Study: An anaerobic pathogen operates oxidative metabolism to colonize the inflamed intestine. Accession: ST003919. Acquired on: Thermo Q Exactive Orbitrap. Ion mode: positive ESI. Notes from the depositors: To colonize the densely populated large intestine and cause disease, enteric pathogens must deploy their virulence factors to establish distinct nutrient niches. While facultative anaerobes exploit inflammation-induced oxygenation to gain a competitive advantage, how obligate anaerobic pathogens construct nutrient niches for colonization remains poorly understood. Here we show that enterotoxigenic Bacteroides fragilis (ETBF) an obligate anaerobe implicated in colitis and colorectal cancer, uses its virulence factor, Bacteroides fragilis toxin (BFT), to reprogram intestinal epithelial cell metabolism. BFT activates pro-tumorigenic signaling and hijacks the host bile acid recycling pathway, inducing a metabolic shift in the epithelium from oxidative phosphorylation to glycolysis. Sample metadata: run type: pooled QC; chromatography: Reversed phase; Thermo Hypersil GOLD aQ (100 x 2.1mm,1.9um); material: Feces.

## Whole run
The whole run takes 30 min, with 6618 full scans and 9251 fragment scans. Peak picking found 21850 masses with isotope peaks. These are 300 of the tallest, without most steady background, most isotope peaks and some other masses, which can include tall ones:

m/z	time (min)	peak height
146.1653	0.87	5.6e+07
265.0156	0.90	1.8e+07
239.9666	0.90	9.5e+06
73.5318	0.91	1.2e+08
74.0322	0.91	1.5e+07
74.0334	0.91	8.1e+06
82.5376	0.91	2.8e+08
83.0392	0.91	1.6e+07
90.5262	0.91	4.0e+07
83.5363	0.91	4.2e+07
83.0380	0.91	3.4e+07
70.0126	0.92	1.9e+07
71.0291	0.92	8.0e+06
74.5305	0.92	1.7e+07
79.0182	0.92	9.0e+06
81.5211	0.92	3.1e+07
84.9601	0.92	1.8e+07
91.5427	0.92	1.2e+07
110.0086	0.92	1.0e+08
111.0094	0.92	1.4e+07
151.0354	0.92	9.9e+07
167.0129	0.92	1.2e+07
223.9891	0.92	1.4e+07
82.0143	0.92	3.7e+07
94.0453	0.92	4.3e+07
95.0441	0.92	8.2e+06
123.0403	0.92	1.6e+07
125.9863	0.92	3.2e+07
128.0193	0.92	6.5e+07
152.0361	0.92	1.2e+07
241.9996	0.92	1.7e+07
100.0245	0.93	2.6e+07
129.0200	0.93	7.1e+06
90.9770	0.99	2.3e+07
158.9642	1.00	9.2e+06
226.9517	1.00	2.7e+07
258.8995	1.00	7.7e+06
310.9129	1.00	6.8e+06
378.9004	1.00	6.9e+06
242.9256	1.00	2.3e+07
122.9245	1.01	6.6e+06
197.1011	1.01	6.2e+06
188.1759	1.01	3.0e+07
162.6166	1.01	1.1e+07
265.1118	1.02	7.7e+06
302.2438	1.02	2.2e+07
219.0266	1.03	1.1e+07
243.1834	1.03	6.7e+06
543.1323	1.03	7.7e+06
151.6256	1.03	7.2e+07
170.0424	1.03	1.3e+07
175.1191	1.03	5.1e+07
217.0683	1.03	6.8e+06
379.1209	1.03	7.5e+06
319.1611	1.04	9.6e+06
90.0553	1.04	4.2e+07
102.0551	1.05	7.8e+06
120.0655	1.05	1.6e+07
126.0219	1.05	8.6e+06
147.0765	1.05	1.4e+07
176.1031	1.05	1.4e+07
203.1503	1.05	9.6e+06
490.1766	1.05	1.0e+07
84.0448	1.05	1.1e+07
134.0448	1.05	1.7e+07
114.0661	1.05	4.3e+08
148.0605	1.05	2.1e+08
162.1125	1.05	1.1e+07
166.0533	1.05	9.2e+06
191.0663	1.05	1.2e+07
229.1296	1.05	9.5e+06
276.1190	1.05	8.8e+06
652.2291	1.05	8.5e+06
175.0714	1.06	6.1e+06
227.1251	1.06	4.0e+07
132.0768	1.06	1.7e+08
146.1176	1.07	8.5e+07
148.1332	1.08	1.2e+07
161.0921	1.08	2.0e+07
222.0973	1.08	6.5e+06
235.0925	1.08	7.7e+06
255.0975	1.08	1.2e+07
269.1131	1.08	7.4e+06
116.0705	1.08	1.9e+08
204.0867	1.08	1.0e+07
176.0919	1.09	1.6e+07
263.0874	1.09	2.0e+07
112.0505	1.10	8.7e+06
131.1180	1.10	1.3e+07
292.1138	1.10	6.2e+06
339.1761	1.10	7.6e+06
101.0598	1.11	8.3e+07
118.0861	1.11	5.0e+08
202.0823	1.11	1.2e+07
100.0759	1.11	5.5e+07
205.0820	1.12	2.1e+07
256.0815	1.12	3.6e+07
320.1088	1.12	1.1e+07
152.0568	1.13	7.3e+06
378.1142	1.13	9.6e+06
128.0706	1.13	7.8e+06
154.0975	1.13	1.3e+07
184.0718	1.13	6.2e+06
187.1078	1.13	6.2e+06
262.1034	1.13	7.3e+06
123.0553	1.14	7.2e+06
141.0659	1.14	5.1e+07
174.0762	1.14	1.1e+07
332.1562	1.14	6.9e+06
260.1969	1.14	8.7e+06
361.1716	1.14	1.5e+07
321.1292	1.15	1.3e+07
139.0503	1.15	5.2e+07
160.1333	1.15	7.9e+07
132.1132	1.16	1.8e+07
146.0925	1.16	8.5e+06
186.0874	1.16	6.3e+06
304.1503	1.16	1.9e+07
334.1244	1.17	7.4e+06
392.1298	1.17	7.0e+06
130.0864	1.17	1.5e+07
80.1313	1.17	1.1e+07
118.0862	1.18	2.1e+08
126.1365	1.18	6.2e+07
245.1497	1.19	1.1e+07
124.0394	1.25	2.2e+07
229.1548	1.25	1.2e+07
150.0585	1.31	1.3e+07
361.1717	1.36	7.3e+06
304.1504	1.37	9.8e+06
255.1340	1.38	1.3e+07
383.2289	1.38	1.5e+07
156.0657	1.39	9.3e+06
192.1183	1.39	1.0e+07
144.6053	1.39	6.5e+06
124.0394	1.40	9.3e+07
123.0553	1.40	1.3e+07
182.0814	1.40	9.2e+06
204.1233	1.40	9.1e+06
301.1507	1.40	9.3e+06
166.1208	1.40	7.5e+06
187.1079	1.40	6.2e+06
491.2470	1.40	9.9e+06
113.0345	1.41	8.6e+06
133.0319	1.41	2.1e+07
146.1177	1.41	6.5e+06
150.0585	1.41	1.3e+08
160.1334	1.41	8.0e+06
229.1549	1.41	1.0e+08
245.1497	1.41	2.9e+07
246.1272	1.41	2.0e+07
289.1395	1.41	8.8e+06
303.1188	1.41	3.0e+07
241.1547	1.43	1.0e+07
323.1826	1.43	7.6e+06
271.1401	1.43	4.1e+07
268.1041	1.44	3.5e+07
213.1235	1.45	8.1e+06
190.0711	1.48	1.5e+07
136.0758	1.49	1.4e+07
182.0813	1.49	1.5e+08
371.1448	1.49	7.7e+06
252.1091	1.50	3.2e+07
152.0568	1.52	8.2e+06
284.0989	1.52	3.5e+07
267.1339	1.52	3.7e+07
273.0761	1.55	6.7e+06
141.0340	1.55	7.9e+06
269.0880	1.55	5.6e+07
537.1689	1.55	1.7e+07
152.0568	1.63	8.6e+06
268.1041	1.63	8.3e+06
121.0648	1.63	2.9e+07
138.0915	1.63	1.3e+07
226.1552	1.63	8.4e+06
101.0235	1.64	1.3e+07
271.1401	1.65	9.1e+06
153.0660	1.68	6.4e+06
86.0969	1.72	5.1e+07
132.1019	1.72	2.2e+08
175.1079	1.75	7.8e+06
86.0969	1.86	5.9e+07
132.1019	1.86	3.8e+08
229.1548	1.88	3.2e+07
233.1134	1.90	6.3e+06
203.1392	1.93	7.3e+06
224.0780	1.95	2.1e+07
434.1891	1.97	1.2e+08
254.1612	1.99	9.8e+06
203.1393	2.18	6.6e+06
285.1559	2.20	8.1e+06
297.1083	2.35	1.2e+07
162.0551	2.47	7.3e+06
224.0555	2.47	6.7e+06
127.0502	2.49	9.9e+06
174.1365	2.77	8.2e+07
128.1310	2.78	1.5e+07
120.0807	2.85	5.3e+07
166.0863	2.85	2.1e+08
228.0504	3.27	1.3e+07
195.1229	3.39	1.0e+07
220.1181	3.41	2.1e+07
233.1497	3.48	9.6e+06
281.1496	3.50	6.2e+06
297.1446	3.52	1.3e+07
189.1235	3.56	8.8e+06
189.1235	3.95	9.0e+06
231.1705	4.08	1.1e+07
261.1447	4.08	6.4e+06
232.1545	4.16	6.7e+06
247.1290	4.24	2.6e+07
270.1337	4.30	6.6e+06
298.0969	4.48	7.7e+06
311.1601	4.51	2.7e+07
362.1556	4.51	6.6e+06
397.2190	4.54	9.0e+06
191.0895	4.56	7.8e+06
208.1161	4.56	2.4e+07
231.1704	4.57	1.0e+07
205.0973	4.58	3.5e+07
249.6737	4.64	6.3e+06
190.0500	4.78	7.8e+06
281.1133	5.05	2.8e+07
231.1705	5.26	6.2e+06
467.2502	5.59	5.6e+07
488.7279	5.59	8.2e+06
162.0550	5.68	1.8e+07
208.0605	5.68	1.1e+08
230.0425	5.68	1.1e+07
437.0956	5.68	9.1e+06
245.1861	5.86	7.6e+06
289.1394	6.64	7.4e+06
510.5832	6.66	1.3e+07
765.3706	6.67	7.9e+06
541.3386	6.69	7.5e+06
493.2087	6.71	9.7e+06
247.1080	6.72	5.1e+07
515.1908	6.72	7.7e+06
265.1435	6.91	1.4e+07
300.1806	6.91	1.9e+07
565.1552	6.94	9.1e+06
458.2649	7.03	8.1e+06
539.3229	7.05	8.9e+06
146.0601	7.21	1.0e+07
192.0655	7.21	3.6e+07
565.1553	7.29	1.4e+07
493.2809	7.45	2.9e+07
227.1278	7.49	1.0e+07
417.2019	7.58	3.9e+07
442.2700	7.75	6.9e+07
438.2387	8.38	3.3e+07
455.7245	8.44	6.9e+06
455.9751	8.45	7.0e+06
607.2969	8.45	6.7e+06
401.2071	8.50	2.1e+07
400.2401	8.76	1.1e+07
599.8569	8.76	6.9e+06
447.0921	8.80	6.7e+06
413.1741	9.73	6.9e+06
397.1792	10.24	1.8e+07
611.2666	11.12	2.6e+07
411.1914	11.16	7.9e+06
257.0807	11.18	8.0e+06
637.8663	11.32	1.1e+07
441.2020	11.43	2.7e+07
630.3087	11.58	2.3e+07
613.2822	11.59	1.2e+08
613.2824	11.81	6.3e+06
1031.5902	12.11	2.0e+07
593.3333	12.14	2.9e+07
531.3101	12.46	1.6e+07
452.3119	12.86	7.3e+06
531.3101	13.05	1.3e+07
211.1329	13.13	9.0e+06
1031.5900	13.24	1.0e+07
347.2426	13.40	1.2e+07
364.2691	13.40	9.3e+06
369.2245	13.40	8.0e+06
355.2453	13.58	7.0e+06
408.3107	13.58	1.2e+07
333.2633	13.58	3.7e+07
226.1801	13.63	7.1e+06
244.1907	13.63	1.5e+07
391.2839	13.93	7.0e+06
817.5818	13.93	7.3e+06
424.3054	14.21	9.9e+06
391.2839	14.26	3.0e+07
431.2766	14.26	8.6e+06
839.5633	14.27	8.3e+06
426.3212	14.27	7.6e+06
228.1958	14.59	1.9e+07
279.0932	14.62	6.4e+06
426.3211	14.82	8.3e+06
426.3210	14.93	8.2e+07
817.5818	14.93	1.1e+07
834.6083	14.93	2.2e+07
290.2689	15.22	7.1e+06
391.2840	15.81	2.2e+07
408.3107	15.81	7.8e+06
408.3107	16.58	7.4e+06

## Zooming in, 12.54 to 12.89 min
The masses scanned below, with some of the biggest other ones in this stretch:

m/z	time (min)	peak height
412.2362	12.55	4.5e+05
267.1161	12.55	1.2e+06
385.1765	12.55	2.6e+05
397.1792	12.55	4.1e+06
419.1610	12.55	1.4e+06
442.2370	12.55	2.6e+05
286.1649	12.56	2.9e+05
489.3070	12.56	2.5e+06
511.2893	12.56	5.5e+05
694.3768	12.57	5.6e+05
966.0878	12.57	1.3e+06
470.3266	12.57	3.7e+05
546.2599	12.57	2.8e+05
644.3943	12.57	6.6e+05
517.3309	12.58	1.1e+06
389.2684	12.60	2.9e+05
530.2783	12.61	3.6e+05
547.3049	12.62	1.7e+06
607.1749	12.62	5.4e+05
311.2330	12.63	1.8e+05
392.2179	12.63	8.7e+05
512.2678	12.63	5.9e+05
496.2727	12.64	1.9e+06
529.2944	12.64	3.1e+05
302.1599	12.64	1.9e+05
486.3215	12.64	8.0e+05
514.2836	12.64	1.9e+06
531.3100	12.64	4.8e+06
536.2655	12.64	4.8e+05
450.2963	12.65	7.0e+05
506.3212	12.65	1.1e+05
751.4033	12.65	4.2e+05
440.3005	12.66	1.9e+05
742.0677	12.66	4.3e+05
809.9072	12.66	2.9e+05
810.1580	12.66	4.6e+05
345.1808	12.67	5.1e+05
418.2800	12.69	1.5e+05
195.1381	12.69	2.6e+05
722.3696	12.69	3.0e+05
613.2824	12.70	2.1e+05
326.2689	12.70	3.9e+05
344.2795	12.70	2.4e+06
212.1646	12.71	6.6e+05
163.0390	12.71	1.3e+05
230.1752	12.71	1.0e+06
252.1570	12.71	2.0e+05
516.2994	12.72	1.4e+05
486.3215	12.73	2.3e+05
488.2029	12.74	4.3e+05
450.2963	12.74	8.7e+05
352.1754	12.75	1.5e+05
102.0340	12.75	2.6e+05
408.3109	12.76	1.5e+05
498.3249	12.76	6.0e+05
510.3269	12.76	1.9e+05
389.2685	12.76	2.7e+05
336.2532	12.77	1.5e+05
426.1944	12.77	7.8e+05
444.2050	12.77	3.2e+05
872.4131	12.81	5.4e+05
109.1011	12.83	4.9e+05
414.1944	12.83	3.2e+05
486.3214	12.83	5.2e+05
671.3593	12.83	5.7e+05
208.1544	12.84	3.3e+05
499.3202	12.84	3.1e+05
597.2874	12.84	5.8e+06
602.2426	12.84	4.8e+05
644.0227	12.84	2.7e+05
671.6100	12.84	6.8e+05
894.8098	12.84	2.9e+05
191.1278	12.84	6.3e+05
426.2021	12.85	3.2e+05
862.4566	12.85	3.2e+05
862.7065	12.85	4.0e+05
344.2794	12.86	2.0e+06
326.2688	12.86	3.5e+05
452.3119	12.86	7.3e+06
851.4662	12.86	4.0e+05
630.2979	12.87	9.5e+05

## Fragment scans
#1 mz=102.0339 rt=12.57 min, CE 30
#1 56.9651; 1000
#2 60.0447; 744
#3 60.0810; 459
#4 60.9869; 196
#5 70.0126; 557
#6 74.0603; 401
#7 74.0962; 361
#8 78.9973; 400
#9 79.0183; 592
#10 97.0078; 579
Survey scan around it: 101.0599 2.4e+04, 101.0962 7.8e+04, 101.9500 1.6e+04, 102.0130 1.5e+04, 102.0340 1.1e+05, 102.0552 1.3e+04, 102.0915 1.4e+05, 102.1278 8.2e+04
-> Unknown. The spectrum may be mixed.

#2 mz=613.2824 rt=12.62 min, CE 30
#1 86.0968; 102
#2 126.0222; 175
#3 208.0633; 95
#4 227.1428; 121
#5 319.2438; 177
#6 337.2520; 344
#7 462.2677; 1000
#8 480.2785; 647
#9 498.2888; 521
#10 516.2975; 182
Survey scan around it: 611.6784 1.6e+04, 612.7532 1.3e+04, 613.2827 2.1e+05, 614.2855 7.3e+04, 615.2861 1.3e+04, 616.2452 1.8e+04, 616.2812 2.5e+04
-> The ion is C26H49N2O10S2+.

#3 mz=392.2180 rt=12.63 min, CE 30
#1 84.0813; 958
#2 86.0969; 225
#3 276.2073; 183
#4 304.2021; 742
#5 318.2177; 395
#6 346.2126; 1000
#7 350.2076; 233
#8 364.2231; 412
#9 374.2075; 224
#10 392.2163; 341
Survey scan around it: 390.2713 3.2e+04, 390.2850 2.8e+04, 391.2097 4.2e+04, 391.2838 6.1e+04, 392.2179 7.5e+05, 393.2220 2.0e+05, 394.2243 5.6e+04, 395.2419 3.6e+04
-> Best ion formula, uncertain: C20H30N3O5+.
Annotated peaks: 84.0813: C5H10N+; 86.0969: C5H12N+; 276.2073: C16H26N3O+; 304.2021: C17H26N3O2+ (C3H4O3 lost); 318.2177: C18H28N3O2+ (C2H2O3 lost); 346.2126: C19H28N3O3+ (CH2O2 lost); 350.2076: C18H28N3O4+ (C2H2O lost); 364.2231: C19H30N3O4+ (CO lost); 374.2075: C20H28N3O4+ (H2O lost); 392.2163: precursor

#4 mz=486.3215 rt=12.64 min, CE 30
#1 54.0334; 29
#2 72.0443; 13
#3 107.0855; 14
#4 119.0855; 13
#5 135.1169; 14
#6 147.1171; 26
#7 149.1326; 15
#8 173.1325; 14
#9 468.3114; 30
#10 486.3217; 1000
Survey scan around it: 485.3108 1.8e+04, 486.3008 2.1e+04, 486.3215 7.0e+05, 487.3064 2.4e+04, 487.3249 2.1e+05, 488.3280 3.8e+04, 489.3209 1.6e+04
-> The ion is C29H44NO5+.
Annotated peaks: 54.0334: C3H4N+; 72.0443: C3H6NO+; 107.0855: C8H11+; 119.0855: C9H11+; 135.1169: C10H15+; 147.1171: C11H15+; 149.1326: C11H17+; 173.1325: C13H17+; 468.3114: C29H42NO4+ (H2O lost); 486.3217: precursor

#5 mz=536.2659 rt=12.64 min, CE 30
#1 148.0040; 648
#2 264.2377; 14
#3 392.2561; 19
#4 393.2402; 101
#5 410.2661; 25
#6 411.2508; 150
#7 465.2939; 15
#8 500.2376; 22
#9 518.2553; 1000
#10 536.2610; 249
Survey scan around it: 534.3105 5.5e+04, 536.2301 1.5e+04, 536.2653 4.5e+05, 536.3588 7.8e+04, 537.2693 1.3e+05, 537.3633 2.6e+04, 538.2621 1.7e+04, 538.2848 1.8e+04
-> [M+Na]+ of C26H43NO7S; a weak lead is CC(CCC(=O)NCCS(=O)(=O)O)C1CCC2C3C(O)CC4CC(O)CCC4(C)C3CC(=O)C12C or something close to it. Likely class: Steroids and steroid derivatives.
Annotated peaks: 411.2508: C24H36NaO4+; 518.2553: C26H41NNaO6S+ (H2O lost); 536.2610: precursor

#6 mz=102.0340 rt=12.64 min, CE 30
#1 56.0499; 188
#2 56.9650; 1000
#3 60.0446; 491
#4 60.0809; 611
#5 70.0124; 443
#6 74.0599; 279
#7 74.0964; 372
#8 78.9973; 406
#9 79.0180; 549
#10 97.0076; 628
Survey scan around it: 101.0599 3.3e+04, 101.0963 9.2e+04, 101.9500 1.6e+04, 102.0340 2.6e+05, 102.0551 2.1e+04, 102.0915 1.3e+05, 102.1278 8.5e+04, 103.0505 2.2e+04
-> No annotation. The spectrum may be mixed.

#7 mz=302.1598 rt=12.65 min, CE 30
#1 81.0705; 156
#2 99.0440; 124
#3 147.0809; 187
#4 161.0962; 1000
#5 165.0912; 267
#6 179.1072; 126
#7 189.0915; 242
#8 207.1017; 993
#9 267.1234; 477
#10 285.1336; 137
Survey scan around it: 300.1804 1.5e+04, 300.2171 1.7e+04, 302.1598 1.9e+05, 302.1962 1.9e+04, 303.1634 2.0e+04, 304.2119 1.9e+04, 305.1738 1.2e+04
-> The ion is C14H24NO6+.
Annotated peaks: 81.0705: C6H9+; 99.0440: C5H7O2+; 147.0809: C10H11O+; 161.0962: C11H13O+; 165.0912: C10H13O2+; 179.1072: C11H15O2+; 189.0915: C12H13O2+; 207.1017: C12H15O3+; 267.1234: C14H19O5+ (H2O + NH3 lost); 285.1336: C14H21O6+ (NH3 lost)

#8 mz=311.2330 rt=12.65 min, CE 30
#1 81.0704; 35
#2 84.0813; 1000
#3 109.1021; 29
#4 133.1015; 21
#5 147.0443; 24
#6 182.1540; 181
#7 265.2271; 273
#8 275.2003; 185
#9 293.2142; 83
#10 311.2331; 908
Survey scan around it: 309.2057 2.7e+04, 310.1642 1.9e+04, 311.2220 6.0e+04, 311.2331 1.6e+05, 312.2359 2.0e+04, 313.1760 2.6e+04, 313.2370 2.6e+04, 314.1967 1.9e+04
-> The ion is C17H31N2O3+. Likely class: Carboxylic acids and derivatives.
Annotated peaks: 84.0813: C5H10N+; 182.1540: C11H20NO+; 265.2271: C16H29N2O+ (CH2O2 lost); 311.2331: precursor

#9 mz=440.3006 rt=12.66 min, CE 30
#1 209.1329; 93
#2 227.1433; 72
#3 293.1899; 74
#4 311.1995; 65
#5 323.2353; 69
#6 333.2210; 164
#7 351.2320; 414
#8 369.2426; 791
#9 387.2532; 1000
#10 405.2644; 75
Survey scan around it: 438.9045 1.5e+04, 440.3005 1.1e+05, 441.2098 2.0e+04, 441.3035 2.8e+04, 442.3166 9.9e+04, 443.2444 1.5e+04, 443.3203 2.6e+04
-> The ion is C24H42NO6+.
Annotated peaks: 209.1329: C16H17+; 227.1433: C16H19O+; 293.1899: C21H25O+; 351.2320: C24H31O2+; 369.2426: C24H33O3+; 387.2532: C24H35O4+ (2 H2O + NH3 lost); 405.2644: C24H37O5+ (H2O + NH3 lost)

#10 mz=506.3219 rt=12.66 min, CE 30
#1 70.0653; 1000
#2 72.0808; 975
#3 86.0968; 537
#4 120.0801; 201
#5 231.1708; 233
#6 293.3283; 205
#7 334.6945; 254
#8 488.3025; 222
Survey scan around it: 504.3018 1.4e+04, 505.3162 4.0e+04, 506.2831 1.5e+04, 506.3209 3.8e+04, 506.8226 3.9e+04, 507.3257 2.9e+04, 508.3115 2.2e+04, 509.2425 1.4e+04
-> By mass alone: 86.0968 C5H12N+, 72.0808 C4H10N+, 70.0653 C4H8N+. Often a marker: 86.0968 (leucine or isoleucine immonium), 70.0653 (proline immonium); isomers are possible. The spectrum may be mixed.

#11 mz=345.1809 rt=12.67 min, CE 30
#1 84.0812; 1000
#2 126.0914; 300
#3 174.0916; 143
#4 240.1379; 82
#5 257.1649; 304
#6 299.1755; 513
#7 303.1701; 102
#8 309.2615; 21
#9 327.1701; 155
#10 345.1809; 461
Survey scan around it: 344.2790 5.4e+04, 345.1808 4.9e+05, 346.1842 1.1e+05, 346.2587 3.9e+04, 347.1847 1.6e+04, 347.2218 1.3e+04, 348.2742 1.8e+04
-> Ion C19H25N2O4+, likely [M+H]+ of C19H24N2O4; structure open.
Annotated peaks: 84.0812: C5H10N+; 126.0914: C7H12NO+; 174.0916: C11H12NO+; 240.1379: C16H18NO+; 257.1649: C16H21N2O+ (C3H4O3 lost); 299.1755: C18H23N2O2+ (CH2O2 lost); 303.1701: C17H23N2O3+ (C2H2O lost); 327.1701: C19H23N2O3+ (H2O lost); 345.1809: precursor

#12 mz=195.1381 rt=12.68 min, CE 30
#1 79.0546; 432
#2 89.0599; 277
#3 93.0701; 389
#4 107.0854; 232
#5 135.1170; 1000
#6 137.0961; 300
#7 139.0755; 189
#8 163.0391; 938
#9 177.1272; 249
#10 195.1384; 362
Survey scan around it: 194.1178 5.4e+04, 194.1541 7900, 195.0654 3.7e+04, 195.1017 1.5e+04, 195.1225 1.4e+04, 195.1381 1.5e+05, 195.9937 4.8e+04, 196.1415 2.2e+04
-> The ion is C12H19O2+.
Annotated peaks: 79.0546: C6H7+; 93.0701: C7H9+; 107.0854: C8H11+ (C4H8O2 lost); 135.1170: C10H15+ (C2H4O2 lost); 137.0961: C9H13O+ (C3H6O lost); 139.0755: C8H11O2+ (C4H8 lost); 177.1272: C12H17O+ (H2O lost); 195.1384: precursor

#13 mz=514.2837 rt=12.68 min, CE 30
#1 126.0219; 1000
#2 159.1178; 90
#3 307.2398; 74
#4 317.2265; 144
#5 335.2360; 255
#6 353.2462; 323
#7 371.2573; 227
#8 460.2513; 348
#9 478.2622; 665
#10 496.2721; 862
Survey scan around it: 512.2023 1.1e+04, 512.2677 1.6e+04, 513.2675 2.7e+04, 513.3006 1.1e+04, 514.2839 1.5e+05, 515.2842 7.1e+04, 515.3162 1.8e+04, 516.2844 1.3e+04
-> Comes out with scan 5, and together they fit one molecule, C26H43NO7S, as [M+Na]+ there and [M+H]+ here. From this scan alone: [M+H]+ of C26H43NO7S; a weak lead is 7-oxo-taurodeoxycholate, CC(CCC(=O)NCCS(=O)(=O)O)C1CCC2C3C(=O)CC4CC(O)CCC4(C)C3CC(O)C12C or something close to it. Likely class: Steroids and steroid derivatives.
Possible structures for C26H43NO7S [M+H]+ (probability): 0.18 7-oxo-taurodeoxycholate, CC(CCC(=O)NCCS(=O)(=O)O)C1CCC2C3C(=O)CC4CC(O)CCC4(C)C3CC(O)C12C; 0.06 CC(CCC(=O)NCCS(=O)(=O)O)C1CCC2C3C(=O)C(O)C4CC(O)CCC4(C)C3CCC12C (in silico); 0.76 none of these
Annotated peaks: 126.0219: C2H8NO3S+; 159.1178: C12H15+; 317.2265: C24H29+; 371.2573: C24H35O3+; 460.2513: C26H38NO4S+ (3 H2O lost); 478.2622: C26H40NO5S+ (2 H2O lost); 496.2721: C26H42NO6S+ (H2O lost)

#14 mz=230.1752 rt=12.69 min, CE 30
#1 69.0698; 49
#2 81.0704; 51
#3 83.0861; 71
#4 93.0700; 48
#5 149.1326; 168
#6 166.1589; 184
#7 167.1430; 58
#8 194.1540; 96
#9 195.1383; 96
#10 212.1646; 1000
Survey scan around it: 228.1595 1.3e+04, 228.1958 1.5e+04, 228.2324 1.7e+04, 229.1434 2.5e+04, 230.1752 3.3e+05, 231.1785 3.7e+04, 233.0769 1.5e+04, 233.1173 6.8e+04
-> Ion C12H24NO3+, likely [M+H]+ of C12H23NO3; structure open.
Possible structures for C12H23NO3 [M+H]+ (probability): 0.21 12-amino-12-oxododecanoic acid, NC(=O)CCCCCCCCCCC(=O)O (in silico); 0.79 none of these
Annotated peaks: 69.0698: C5H9+; 81.0704: C6H9+; 83.0861: C6H11+; 93.0700: C7H9+; 149.1326: C11H17+; 166.1589: C11H20N+ (CH2O2 + H2O lost); 167.1430: C11H19O+ (CH5NO2 lost); 194.1540: C12H20NO+ (2 H2O lost); 195.1383: C12H19O2+ (H2O + NH3 lost); 212.1646: C12H22NO2+ (H2O lost)

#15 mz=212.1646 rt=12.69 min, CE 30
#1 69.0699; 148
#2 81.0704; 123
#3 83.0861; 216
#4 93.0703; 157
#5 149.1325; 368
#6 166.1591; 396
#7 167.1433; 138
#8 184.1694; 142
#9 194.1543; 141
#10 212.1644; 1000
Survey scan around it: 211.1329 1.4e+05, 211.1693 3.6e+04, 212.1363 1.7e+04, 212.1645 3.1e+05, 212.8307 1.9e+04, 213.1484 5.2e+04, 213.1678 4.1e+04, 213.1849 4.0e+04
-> Appears at about the same time as scan 14, and together they fit one molecule, C12H23NO3, as [M+H]+ there and [M+H-H2O]+ here. The ion is then C12H22NO2+.
Annotated peaks: 69.0699: C5H9+; 81.0704: C6H9+; 83.0861: C6H11+; 93.0703: C7H9+; 149.1325: C11H17+ (CH5NO2 lost); 166.1591: C11H20N+ (CH2O2 lost); 167.1433: C11H19O+ (CH3NO lost); 212.1644: precursor

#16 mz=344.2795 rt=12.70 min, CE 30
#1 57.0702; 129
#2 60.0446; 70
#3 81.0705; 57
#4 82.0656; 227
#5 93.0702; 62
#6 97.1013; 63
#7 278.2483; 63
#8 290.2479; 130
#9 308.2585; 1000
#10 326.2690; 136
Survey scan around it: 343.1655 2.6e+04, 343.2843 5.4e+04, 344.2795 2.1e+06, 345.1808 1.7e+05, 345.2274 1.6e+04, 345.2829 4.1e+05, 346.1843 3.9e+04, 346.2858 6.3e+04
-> The ion is C19H38NO4+.
Annotated peaks: 57.0702: C4H9+; 60.0446: C2H6NO+; 81.0705: C6H9+; 82.0656: C5H8N+; 93.0702: C7H9+; 97.1013: C7H13+; 278.2483: C18H32NO+; 290.2479: C19H32NO+ (3 H2O lost); 308.2585: C19H34NO2+ (2 H2O lost); 326.2690: C19H36NO3+ (H2O lost)

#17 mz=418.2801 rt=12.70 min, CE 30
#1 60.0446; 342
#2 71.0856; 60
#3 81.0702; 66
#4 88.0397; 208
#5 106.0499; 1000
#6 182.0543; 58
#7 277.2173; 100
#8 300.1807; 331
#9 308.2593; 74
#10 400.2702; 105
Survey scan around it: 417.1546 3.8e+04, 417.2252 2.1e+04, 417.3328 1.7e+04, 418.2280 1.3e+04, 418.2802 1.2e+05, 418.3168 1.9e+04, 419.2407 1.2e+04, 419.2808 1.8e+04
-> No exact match. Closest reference: 3-hydroxyhexadecanoyl serine, CCCCCCCCCCCCCC(O)CC(=O)NC(CO)C(=O)O ([M+H]+ 360.2744), shifted by +58.0055 (+C2H2O2). That gives C21H39NO7 ([M+H]+). The scaffold is a hypothesis.
Annotated peaks: 60.0446: C2H6NO+; 71.0856: C5H11+; 81.0702: C6H9+; 88.0397: C3H6NO2+; 106.0499: C3H8NO3+; 277.2173: C18H29O2+; 400.2702: C21H38NO6+ (H2O lost)

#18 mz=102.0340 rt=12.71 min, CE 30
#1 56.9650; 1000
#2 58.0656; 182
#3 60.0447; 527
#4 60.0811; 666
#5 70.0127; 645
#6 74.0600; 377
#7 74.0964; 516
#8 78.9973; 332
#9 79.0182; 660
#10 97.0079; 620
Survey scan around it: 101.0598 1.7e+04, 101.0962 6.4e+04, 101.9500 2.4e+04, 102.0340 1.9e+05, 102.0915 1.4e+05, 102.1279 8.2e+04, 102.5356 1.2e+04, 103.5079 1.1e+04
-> No confident match or formula. The spectrum may be mixed.

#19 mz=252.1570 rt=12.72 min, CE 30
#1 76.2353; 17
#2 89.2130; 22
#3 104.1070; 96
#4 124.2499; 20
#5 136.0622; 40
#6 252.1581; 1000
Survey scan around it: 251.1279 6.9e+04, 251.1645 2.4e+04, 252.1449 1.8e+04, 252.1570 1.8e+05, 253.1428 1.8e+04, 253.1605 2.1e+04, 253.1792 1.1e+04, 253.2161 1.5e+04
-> Elutes with scan 14, and the two masses fit one molecule, C12H23NO3, as [M+H]+ there and [M+Na]+ here. That would make the ion C12H23NNaO3+.

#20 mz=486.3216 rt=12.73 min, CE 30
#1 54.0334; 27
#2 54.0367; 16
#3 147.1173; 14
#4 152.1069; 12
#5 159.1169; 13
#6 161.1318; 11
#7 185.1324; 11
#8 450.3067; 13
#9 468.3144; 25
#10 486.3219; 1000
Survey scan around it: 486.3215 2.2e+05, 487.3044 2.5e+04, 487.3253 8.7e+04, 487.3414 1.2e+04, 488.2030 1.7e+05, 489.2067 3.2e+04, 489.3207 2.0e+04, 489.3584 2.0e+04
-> Best ion formula, uncertain: C29H44NO5+.
Possible structures for C29H43NO5 [M+H]+ (probability): 0.16 CC1CC(=O)C2CC(O)C3C(C)(CC45OC(=O)CC3(C)C4(C)CCC34CC(C)CC(CN35)O4)C2C1; 0.11 CC12CCC3C(CCC4(O)CC(O)CCC34C=NC3CCCCC3)C1(O)CCC2C1=CC(=O)OC1; 0.05 CC12CCC(C(N)(C(=O)O)C(C)(C)O)CC1CCC1C2CCC2(C)C(c3ccc(=O)oc3)CCC12; 0.68 none of these
Annotated peaks: 54.0334: C3H4N+; 147.1173: C11H15+; 152.1069: C9H14NO+; 159.1169: C12H15+; 161.1318: C12H17+; 185.1324: C14H17+; 486.3219: precursor

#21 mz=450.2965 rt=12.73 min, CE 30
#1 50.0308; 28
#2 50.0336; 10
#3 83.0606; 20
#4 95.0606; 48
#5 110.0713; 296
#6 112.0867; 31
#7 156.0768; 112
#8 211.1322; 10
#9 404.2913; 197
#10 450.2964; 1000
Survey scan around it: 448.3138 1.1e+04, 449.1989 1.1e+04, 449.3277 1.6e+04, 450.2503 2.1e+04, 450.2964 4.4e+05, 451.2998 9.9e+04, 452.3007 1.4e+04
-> Ion C24H40N3O5+, likely [M+H]+ of C24H39N3O5; structure open.
Annotated peaks: 83.0606: C4H7N2+; 95.0606: C5H7N2+; 110.0713: C5H8N3+; 112.0867: C5H10N3+; 156.0768: C6H10N3O2+; 404.2913: C23H38N3O3+ (CH2O2 lost); 450.2964: precursor

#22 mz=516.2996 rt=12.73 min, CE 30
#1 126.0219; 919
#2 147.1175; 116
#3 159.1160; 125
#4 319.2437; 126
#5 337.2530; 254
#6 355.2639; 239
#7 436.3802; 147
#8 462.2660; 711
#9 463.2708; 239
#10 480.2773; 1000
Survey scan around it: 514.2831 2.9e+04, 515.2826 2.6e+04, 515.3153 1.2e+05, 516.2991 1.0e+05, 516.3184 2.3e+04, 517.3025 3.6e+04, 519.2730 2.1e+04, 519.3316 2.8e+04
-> [M+H]+ of C26H45NO7S. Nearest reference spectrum taurohyocholic acid, CC(CCC(=O)NCCS(=O)(=O)O)C1CCC2C3C(O)C(O)C4CC(O)CCC4(C)C3CCC12C; the fit is partial, so an isomer is as likely.
Annotated peaks: 126.0219: C2H8NO3S+; 147.1175: C11H15+; 159.1160: C12H15+; 337.2530: C24H33O+; 355.2639: C24H35O2+; 480.2773: C26H42NO5S+ (2 H2O lost)

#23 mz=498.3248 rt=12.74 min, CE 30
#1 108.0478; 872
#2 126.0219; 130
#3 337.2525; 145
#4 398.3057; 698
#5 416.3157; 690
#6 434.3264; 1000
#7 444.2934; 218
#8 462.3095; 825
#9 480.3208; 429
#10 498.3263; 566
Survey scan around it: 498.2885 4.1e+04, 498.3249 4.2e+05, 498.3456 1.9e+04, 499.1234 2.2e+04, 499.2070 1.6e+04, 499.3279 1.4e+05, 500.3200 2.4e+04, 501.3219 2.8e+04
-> Ion C27H48NO5S+, likely [M+H]+ of C27H47NO5S; structure open.
Possible structures for C27H47NO5S [M+H]+ (probability): 0.19 CC(CCC(=O)NCCS(C)=O)C1CCC2C3C(O)CC4CC(O)CCC4(C)C3CC(O)C12C; 0.11 CC(CCC(=O)NCCS(C)=O)C1CCC2C3C(O)C(O)C4CC(O)CCC4(C)C3CCC12C (in silico); 0.70 none of these
Annotated peaks: 108.0478: C3H10NOS+; 126.0219: C2H8NO3S+; 337.2525: C24H33O+; 398.3057: C26H40NO2+; 416.3157: C26H42NO3+; 434.3264: C26H44NO4+ (CH4OS lost); 444.2934: C27H42NO2S+ (3 H2O lost); 498.3263: precursor

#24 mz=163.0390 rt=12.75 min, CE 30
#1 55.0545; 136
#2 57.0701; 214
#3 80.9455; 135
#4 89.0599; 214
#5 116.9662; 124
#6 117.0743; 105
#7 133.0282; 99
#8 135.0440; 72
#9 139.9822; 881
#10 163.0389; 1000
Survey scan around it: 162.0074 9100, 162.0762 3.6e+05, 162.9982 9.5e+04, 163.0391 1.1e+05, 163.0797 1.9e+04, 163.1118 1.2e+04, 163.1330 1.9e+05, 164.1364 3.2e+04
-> Best ion formula, uncertain: C9H7O3+. Some main peaks are unassigned, so the spectrum may be mixed. The spectrum may be mixed.

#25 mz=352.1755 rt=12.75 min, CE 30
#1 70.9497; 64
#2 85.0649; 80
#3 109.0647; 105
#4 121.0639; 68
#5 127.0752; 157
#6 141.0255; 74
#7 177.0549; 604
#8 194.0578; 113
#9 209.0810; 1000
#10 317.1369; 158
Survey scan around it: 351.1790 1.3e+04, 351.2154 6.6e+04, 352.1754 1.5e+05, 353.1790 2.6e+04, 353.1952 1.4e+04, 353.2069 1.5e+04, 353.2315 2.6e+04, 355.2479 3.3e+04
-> The ion is C18H26NO6+.
Annotated peaks: 85.0649: C5H9O+; 109.0647: C7H9O+; 121.0639: C8H9O+; 127.0752: C7H11O2+; 177.0549: C10H9O3+; 194.0578: C10H10O4+•; 209.0810: C11H13O4+

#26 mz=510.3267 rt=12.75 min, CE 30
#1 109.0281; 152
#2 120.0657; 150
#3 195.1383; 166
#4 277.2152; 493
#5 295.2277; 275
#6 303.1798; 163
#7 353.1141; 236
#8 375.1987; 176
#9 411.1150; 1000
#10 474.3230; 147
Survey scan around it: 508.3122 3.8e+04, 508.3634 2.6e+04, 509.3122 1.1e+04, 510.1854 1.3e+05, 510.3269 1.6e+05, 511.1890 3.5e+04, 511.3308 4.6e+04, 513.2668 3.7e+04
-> Best ion formula, uncertain: C24H48NO10+. This scan alone may not settle the call.

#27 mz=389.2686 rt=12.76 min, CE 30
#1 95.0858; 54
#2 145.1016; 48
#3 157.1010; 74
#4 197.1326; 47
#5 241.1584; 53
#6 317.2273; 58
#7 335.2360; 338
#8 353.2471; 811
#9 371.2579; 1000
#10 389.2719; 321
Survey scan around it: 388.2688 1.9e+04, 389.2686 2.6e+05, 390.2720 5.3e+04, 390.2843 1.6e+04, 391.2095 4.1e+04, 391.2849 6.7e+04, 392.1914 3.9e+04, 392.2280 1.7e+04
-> Ion C24H37O4+, likely [M+H]+ of C24H36O4; structure open.
Possible structures for C24H36O4 [M+H]+ (probability): 0.50 3,12-Diketocholanic acid, CC(CCC(=O)O)C1CCC2C3CCC4CC(=O)CCC4(C)C3CC(=O)C12C; 0.04 3,7-Diketocholanic acid, CC(CCC(=O)O)C1CCC2C3C(=O)CC4CC(=O)CCC4(C)C3CCC12C; 0.46 none of these
Annotated peaks: 95.0858: C7H11+; 145.1016: C11H13+; 157.1010: C12H13+; 197.1326: C15H17+; 241.1584: C17H21O+; 317.2273: C24H29+; 353.2471: C24H33O2+ (2 H2O lost); 371.2579: C24H35O3+ (H2O lost); 389.2719: precursor

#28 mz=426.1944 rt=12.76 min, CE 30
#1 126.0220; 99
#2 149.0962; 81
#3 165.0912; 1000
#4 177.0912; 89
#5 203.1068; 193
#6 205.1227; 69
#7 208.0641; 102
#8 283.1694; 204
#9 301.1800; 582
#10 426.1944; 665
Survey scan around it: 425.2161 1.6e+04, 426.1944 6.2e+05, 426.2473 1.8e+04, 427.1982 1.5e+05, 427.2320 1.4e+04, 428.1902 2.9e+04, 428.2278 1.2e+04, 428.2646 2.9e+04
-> The ion is C21H32NO6S+.
Annotated peaks: 126.0220: C2H8NO3S+; 149.0962: C10H13O+; 165.0912: C10H13O2+; 177.0912: C11H13O2+; 203.1068: C13H15O2+; 205.1227: C13H17O2+; 208.0641: C7H14NO4S+; 283.1694: C19H23O2+; 301.1800: C19H25O3+; 426.1944: precursor

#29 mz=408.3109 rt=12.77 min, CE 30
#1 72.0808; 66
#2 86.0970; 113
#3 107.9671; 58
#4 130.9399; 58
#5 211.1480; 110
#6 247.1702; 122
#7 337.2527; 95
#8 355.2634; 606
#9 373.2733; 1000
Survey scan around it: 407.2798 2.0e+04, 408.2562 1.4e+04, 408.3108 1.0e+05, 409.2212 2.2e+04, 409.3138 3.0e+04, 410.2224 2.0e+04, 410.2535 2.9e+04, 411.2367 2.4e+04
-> The ion is C24H42NO4+. Likely class: Steroids and steroid derivatives.
Annotated peaks: 211.1480: C16H19+; 247.1702: C16H23O2+; 337.2527: C24H33O+; 355.2634: C24H35O2+ (2 H2O + NH3 lost); 373.2733: C24H37O3+ (H2O + NH3 lost)

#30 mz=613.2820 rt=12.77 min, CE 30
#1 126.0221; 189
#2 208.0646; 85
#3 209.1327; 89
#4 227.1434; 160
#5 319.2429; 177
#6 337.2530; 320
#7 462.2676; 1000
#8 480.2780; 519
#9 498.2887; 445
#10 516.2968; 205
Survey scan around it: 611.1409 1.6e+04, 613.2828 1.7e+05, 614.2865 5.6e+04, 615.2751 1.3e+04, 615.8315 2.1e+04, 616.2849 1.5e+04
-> The ion is C26H49N2O10S2+. This scan alone may not settle the call.

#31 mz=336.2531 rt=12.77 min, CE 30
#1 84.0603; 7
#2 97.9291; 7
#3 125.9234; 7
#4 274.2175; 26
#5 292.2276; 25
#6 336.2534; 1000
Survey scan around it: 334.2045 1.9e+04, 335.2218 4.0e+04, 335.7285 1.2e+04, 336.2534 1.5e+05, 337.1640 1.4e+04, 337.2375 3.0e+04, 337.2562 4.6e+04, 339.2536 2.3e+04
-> The ion is C20H34NO3+.
Annotated peaks: 274.2175: C18H28NO+ (C2H6O2 lost); 292.2276: C18H30NO2+ (C2H4O lost); 336.2534: precursor

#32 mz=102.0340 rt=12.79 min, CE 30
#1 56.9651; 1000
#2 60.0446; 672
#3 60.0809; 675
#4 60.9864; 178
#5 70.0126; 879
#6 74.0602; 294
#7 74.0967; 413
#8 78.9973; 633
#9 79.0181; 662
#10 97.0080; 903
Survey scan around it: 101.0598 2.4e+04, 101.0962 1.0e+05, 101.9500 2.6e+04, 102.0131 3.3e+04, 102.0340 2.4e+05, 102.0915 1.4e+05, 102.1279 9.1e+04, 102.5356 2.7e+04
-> Not annotated. The spectrum may be mixed.

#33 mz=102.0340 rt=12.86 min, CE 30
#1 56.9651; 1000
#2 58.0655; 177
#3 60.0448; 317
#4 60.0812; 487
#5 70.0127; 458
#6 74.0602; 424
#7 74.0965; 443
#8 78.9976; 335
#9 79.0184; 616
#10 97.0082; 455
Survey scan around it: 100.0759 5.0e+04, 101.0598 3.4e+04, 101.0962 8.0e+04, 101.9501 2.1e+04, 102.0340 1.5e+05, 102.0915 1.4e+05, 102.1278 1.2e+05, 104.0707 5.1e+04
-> Unassigned. The spectrum may be mixed.

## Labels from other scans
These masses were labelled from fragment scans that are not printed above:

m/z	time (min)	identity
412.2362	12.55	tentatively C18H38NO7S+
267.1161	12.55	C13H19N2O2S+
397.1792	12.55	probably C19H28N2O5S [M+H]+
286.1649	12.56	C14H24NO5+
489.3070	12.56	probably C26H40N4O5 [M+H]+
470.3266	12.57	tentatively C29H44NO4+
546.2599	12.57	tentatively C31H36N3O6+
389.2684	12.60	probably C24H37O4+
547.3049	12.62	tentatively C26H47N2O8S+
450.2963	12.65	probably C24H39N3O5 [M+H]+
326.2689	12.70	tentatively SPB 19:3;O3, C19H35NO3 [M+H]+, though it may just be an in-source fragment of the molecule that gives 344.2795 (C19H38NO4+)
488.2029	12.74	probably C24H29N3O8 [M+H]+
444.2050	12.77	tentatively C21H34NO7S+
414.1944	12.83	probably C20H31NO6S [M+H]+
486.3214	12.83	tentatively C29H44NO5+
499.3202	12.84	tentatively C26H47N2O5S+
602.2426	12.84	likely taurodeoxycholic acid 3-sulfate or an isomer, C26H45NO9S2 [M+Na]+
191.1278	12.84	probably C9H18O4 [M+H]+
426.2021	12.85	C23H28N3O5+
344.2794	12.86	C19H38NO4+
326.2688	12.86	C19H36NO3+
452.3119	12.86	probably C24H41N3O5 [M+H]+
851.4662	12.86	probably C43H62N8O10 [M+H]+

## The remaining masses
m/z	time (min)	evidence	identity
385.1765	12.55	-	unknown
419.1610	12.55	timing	probably [M+Na]+ of the molecule that gives 397.1792 (C19H28N2O5S)
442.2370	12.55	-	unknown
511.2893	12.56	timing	probably [M+Na]+ of the molecule that gives 489.3070 (C26H40N4O5)
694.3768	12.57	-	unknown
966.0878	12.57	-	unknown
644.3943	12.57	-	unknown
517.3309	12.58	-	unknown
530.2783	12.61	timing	probably [M+H]+ of the molecule that gives 547.3049 (tentatively C26H43NO8S)
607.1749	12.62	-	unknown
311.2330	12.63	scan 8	C17H31N2O3+
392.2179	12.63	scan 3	tentatively C20H30N3O5+
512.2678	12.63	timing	probably [M+H-H2O]+ of the molecule that gives 547.3049 (tentatively C26H43NO8S)
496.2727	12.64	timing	probably [M+H-H2O]+ of the molecule that gives 514.2836 (tentatively 7-oxo-taurodeoxycholate or an isomer)
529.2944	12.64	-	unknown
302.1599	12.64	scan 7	C14H24NO6+
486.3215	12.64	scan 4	C29H44NO5+
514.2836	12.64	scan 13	tentatively 7-oxo-taurodeoxycholate or an isomer, C26H43NO7S [M+H]+
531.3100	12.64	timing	probably [M+NH4]+ of the molecule that gives 514.2836 (tentatively 7-oxo-taurodeoxycholate or an isomer)
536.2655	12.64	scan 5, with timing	tentatively CC(CCC(=O)NCCS(=O)(=O)O)C1CCC2C3C(O)CC4CC(O)CCC4(C)C3CC(=O)C12C or an isomer, C26H43NO7S [M+Na]+, though it may just be [M+Na]+ of the molecule that gives 514.2836 (tentatively 7-oxo-taurodeoxycholate or an isomer)
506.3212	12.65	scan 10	unknown
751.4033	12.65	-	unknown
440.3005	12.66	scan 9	C24H42NO6+
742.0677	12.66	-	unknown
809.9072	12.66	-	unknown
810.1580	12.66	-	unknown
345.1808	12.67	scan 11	probably C19H24N2O4 [M+H]+
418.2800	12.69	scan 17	probably C21H39NO7 [M+H]+
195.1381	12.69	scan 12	C12H19O2+
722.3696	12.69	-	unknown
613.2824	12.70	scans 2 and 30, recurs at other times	probably C26H49N2O10S2+ (perhaps background, or a peak's tail)
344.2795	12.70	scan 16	C19H38NO4+
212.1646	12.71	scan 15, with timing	probably [M+H-H2O]+ of the molecule that gives 230.1752 (C12H23NO3)
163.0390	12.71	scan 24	tentatively C9H7O3+ (the spectrum may be mixed)
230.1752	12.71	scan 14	probably C12H23NO3 [M+H]+
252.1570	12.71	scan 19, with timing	probably [M+Na]+ of the molecule that gives 230.1752 (C12H23NO3)
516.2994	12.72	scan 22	tentatively taurohyocholic acid or an isomer, C26H45NO7S [M+H]+
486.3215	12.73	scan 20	tentatively C29H44NO5+
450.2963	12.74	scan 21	probably C24H39N3O5 [M+H]+
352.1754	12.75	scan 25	C18H26NO6+
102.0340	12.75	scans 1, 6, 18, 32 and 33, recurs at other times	unknown (perhaps background, or a peak's tail)
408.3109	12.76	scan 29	C24H42NO4+
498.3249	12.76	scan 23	probably C27H47NO5S [M+H]+
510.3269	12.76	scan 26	tentatively C24H48NO10+
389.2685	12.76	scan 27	probably C24H36O4 [M+H]+
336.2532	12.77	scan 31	C20H34NO3+
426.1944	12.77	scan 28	C21H32NO6S+
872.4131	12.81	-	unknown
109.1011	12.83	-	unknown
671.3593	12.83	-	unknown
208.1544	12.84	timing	probably [M+NH4]+ of the molecule that gives 191.1278 (C9H18O4)
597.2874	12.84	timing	probably [M+NH4]+ of the molecule that gives 602.2426 (likely taurodeoxycholic acid 3-sulfate or an isomer)
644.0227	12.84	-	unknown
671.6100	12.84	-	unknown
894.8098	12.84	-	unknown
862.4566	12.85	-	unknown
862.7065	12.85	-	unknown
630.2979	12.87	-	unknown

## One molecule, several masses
- At 12.55 min, 2 masses probably come from one molecule, C19H28N2O5S: 397.1792 [M+H]+ and 419.1610 [M+Na]+.
- At 12.56 min, 2 masses probably come from one molecule, C26H40N4O5: 489.3070 [M+H]+ and 511.2893 [M+Na]+.
- At 12.62 min, 3 masses probably come from one molecule, C26H43NO8S: 547.3049 [M+NH4]+, 530.2783 [M+H]+ and 512.2678 [M+H-H2O]+.
- At 12.64 min, 3 masses probably come from one molecule, tentatively 7-oxo-taurodeoxycholate or an isomer (C26H43NO7S): 514.2836 [M+H]+, 531.3100 [M+NH4]+ and 496.2727 [M+H-H2O]+.
- At 12.71 min, 3 masses probably come from one molecule, C12H23NO3: 230.1752 [M+H]+, 252.1570 [M+Na]+ and 212.1646 [M+H-H2O]+.
- At 12.84 min, 2 masses probably come from one molecule, likely taurodeoxycholic acid 3-sulfate or an isomer (C26H45NO9S2): 602.2426 [M+Na]+ and 597.2874 [M+NH4]+.
- At 12.84 min, 2 masses probably come from one molecule, C9H18O4: 191.1278 [M+H]+ and 208.1544 [M+NH4]+.